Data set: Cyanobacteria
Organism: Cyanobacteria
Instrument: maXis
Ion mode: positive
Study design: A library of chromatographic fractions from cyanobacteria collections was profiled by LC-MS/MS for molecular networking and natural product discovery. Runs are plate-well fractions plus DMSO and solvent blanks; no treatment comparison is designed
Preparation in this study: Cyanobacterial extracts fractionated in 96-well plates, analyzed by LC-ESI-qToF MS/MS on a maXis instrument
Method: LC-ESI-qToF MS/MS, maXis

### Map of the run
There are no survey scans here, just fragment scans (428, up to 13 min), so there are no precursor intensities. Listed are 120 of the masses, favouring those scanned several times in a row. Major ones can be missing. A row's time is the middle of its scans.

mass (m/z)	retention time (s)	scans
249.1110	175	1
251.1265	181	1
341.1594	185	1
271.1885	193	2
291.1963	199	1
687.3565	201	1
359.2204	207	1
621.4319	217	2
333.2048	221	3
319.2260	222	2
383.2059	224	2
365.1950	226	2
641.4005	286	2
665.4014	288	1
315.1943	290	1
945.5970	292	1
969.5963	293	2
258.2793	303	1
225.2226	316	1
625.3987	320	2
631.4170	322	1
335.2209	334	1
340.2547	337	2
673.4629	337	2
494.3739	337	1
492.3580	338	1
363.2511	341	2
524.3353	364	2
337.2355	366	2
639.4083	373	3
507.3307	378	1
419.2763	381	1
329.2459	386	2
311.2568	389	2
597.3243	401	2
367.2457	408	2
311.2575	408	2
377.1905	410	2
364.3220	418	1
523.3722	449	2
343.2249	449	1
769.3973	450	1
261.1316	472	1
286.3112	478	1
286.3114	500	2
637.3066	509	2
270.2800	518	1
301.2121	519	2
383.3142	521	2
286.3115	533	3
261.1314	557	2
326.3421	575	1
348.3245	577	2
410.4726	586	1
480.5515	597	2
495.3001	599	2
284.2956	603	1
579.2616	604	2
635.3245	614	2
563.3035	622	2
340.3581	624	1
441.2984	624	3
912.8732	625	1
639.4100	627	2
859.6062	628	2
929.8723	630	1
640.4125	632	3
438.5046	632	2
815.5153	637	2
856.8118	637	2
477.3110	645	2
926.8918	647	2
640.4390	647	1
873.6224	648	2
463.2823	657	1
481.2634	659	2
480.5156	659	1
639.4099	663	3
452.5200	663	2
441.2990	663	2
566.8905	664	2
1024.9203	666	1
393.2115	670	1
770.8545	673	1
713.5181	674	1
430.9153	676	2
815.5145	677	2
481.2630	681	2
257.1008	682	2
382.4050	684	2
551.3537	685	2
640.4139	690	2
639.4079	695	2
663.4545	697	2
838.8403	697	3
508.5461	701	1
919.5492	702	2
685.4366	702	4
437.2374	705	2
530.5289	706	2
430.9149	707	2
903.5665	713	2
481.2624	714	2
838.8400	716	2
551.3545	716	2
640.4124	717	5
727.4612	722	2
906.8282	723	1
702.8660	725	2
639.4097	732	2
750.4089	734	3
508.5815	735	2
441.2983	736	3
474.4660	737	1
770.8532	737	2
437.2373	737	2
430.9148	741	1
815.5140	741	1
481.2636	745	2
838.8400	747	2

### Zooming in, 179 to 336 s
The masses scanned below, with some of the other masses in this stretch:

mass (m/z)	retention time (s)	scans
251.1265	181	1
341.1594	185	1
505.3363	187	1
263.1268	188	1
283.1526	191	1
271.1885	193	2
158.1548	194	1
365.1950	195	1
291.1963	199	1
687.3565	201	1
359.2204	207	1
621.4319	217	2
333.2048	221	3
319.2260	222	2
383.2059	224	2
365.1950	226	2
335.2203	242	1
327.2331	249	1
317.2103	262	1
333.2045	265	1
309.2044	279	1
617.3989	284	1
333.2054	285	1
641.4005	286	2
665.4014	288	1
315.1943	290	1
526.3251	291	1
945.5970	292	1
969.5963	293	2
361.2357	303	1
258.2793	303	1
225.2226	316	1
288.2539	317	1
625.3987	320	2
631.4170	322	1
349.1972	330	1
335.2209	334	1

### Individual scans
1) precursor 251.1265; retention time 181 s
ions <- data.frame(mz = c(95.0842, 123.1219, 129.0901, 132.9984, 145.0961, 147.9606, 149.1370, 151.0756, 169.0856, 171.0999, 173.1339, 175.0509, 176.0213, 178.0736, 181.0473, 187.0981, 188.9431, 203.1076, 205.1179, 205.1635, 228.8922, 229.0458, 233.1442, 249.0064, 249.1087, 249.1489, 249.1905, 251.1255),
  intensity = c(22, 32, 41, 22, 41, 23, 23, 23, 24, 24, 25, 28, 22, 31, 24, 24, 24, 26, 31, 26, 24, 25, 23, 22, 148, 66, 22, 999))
Tentative composition C12H20NaO4+. A better scan would help confirm this.

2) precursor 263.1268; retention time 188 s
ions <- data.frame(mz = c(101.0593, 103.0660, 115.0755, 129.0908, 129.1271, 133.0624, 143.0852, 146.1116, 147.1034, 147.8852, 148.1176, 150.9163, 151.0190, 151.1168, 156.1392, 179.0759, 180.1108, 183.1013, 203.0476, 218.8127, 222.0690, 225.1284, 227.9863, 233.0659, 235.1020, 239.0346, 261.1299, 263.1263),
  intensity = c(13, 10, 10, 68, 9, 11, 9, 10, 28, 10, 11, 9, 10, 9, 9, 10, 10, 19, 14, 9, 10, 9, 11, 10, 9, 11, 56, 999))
Tentative composition C15H19O4+. A better scan would help confirm this.

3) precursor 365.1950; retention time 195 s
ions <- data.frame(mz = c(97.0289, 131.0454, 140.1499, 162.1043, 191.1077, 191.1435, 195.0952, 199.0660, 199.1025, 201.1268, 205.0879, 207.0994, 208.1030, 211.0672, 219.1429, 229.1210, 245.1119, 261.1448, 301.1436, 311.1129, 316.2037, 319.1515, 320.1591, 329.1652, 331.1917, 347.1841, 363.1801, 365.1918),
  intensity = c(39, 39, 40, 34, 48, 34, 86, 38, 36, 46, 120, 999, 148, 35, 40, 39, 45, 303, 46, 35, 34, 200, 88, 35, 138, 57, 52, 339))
Neutral losses: C2H6O to 319.1515. Likely formula C18H30O6 ([M+Na]+, ion C18H30NaO6+). A better scan would help confirm this.

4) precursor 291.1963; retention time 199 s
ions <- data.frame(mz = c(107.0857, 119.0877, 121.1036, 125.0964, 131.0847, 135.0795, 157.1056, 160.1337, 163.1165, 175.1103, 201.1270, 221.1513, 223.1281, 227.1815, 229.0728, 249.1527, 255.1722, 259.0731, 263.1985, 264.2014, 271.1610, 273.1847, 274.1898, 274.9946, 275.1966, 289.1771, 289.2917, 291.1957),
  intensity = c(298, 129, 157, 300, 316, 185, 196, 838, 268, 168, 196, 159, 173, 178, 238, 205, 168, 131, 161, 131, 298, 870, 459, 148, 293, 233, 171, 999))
Neutral losses: H2O to 273.1847, CO to 263.1985, 2 H2O to 255.1722, CH2O2 + H2O to 227.1815. Composition C18H27O3+; not identified further.

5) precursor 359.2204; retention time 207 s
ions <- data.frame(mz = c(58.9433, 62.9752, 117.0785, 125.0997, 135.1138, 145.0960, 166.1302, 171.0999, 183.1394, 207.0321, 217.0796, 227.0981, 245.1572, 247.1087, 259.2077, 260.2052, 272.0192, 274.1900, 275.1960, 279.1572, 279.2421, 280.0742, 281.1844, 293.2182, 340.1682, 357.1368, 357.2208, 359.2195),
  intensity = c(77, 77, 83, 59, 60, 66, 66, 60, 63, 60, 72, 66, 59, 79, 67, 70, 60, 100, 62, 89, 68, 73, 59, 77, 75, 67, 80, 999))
Tentative composition C22H31O4+. A better scan would help confirm this.

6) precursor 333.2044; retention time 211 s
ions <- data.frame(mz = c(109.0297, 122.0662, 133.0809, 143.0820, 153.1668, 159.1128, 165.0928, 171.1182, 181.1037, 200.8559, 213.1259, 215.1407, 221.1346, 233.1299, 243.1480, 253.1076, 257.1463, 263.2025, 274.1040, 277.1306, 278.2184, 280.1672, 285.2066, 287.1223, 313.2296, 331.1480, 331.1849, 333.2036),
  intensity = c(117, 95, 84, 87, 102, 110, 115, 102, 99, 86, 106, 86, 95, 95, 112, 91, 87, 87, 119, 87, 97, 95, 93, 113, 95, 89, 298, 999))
Tentative composition C20H29O4+. A better scan would help confirm this.

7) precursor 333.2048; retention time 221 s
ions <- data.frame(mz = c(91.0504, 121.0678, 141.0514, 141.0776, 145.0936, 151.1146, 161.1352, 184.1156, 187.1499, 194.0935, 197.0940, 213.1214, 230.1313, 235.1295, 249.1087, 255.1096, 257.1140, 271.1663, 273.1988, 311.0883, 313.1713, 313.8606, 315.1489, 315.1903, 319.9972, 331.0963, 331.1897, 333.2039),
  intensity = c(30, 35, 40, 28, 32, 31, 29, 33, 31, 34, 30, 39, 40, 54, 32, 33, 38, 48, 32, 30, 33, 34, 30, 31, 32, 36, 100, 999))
Tentative composition C20H29O4+. A better scan would help confirm this.

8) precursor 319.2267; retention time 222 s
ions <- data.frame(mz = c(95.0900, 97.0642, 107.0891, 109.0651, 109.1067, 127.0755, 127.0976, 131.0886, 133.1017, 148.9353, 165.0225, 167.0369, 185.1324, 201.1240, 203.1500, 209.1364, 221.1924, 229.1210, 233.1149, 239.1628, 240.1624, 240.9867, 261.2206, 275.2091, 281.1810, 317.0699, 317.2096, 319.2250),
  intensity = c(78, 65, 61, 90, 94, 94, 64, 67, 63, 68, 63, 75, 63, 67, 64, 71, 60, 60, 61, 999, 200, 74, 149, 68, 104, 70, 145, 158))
Tentative composition C20H31O3+.

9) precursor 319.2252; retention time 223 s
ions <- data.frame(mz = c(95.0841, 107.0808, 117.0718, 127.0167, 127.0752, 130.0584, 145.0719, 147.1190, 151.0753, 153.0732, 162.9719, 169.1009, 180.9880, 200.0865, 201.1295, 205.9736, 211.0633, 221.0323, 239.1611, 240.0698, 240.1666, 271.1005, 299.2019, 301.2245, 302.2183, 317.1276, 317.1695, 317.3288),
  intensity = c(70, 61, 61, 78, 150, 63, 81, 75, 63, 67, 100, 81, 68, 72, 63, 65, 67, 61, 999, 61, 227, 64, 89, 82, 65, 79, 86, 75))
Tentative composition C20H31O3+. A better scan would help confirm this. Much of the strong signal is not assigned to this ion.

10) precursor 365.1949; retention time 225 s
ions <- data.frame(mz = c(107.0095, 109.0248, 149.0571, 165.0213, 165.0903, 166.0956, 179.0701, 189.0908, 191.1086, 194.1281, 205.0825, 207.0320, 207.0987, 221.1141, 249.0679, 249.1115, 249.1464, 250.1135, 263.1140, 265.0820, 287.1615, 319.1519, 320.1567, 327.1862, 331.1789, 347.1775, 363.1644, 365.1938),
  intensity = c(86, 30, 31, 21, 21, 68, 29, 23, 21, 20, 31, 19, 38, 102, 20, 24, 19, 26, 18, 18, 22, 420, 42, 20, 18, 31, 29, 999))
Neutral losses: C2H6O to 319.1519. Likely formula C18H30O6 ([M+Na]+, ion C18H30NaO6+). A better scan would help confirm this.

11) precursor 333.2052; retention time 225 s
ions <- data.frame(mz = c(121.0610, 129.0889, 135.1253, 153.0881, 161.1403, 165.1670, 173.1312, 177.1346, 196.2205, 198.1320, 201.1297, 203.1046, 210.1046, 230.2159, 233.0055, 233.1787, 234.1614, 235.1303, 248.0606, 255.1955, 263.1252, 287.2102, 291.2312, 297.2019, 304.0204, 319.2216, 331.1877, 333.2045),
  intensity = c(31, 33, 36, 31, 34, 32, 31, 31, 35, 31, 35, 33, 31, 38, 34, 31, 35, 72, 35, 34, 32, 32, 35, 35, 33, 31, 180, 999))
Tentative composition C20H29O4+. A better scan would help confirm this.

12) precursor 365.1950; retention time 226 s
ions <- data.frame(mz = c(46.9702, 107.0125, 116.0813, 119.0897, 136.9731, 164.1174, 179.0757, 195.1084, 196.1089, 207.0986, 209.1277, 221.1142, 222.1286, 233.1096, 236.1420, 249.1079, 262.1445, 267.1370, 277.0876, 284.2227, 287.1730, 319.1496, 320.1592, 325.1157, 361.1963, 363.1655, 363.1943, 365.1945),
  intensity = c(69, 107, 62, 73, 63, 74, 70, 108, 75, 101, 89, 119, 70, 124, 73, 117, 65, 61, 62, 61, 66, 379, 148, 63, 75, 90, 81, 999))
Neutral losses: C2H6O to 319.1496. Tentative composition C18H30NaO6+. A better scan would help confirm this.

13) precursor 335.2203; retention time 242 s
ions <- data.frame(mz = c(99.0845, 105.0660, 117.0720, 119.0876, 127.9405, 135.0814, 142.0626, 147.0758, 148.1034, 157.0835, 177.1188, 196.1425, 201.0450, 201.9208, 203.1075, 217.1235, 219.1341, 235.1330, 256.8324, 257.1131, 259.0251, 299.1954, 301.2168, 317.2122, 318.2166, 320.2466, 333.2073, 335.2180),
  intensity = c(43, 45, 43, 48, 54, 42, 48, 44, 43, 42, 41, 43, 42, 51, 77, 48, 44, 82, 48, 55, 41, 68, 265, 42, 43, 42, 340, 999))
Tentative composition C20H31O4+.

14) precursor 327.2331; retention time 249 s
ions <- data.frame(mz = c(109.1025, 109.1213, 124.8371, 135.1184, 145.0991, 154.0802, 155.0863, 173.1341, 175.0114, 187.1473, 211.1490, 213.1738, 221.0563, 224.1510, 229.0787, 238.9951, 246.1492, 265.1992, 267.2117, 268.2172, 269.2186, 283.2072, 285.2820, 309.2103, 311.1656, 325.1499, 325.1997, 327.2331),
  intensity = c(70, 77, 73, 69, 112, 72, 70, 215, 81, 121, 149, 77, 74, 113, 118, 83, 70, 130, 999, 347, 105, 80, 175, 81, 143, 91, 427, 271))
Neutral losses: C2H4O2 to 267.2117. Tentative composition C22H31O2+.

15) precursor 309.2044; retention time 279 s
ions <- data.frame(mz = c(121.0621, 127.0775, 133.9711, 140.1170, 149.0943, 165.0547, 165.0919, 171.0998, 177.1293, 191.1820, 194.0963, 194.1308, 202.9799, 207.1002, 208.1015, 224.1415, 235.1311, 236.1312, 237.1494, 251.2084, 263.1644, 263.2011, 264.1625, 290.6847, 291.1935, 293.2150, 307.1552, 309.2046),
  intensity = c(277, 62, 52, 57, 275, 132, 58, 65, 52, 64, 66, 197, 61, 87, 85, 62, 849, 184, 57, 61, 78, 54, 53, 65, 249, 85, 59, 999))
Neutral losses: H2O to 291.1935. Likely formula C16H30O4 ([M+Na]+, ion C16H30NaO4+). A better scan would help confirm this.

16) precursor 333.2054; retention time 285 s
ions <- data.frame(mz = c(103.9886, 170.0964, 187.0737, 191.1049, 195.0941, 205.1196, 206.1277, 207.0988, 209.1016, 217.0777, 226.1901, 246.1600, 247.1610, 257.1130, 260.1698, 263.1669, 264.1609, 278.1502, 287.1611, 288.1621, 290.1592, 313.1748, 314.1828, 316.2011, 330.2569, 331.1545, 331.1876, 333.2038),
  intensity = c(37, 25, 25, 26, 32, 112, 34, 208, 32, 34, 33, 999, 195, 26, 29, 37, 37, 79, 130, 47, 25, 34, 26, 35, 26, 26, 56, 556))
Neutral losses: C2H6O to 287.1611. Tentative composition C18H30NaO4+.
Possible structures for C18H30O4 [M+Na]+ (probability):
CCC(C)C(=O)CC=CCC1CC1CC(O)C(CC)C(=O)O 6%
ketomycolic acid type-3 (XIII'), CCC(C)C(=O)CC1CC1CC=CCC(O)C(CC)C(=O)O 5%
none of these 89%

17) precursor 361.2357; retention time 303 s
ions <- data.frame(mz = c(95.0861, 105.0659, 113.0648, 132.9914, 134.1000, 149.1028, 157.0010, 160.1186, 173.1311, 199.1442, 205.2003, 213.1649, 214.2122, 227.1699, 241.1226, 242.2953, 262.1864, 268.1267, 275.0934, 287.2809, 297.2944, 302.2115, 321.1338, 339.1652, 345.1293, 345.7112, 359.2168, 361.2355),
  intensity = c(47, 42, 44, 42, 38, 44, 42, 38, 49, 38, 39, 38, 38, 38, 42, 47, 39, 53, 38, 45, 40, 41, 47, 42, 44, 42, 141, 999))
Tentative composition C20H34NaO4+. A better scan would help confirm this.

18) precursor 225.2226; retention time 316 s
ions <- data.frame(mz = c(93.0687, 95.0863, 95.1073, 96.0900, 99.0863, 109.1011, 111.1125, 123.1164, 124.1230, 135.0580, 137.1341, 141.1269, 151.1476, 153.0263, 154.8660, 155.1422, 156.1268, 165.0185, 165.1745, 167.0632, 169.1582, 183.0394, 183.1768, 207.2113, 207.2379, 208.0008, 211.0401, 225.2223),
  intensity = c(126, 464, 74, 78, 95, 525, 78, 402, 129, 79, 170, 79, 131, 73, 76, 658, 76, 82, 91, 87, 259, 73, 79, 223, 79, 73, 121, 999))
Neutral losses: H2O to 207.2113, C3H6 to 183.1768, C4H8 to 169.1582. Tentative composition C15H29O+.

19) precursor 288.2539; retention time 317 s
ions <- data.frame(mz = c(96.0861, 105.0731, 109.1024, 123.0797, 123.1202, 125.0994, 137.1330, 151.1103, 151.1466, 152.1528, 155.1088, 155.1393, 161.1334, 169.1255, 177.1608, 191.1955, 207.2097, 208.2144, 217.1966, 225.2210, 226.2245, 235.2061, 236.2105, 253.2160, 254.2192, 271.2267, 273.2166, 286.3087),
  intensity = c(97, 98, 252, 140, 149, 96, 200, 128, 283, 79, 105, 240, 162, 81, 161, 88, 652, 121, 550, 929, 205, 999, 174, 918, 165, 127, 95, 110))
Neutral losses: NH3 to 271.2267, H2O + NH3 to 253.2160. Tentative composition C16H34NO3+.

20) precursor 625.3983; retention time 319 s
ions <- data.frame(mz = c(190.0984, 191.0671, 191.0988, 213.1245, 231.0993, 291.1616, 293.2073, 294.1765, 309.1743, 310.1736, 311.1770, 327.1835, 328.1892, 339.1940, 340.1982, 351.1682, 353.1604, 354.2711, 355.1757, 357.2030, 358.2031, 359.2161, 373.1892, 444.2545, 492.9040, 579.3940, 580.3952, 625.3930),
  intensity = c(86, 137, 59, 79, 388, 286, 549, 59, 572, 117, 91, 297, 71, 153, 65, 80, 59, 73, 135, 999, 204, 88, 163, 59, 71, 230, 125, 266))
Neutral losses: CH2O2 to 579.3940. Likely formula C32H58O10 ([M+Na]+, ion C32H58NaO10+). Another ion of the same compound would help confirm this.

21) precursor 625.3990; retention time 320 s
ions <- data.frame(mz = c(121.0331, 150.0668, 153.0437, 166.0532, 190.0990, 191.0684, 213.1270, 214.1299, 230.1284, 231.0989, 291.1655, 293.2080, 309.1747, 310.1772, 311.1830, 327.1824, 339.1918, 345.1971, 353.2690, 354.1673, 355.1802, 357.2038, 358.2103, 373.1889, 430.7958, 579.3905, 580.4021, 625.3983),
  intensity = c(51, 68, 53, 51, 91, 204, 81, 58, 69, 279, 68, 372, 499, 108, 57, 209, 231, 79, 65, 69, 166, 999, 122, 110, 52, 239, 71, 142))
Neutral losses: CH2O2 to 579.3905. Tentative composition C32H58NaO10+. Another ion of the same compound would help confirm this.

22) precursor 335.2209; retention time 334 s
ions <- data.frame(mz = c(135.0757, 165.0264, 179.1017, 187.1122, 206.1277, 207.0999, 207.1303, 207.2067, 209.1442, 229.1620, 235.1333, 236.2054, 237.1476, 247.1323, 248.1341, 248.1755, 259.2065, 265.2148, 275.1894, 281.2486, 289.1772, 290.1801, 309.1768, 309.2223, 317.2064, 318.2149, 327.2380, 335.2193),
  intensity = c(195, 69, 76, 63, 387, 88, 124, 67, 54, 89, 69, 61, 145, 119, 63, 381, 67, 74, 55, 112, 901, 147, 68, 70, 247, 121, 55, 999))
Neutral losses: C2H6O to 289.1772. Tentative composition C20H31O4+.

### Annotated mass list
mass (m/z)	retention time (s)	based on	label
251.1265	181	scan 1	tentatively C12H20NaO4+
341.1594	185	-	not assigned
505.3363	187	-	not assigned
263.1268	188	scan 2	tentatively C15H19O4+
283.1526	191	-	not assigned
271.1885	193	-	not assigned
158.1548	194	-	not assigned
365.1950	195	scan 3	probably C18H30O6 [M+Na]+
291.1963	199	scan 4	probably C18H27O3+
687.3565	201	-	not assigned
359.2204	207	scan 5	tentatively C22H31O4+
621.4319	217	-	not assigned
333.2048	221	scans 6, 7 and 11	tentatively C20H29O4+
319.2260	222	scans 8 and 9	tentatively C20H31O3+
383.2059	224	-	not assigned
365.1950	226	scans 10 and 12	probably C18H30O6 [M+Na]+
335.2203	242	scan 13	tentatively C20H31O4+
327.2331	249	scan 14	tentatively C22H31O2+
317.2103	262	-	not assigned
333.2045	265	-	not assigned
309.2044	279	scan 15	probably C16H30O4 [M+Na]+
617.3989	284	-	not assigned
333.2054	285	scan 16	tentatively C18H30NaO4+
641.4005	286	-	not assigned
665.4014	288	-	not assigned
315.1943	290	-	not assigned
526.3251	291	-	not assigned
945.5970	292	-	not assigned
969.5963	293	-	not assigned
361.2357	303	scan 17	tentatively C20H34NaO4+
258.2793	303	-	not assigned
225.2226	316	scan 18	tentatively C15H29O+
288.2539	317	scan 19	tentatively C16H34NO3+
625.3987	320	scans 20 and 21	probably C32H58O10 [M+Na]+
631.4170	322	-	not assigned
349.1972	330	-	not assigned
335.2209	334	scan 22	tentatively C20H31O4+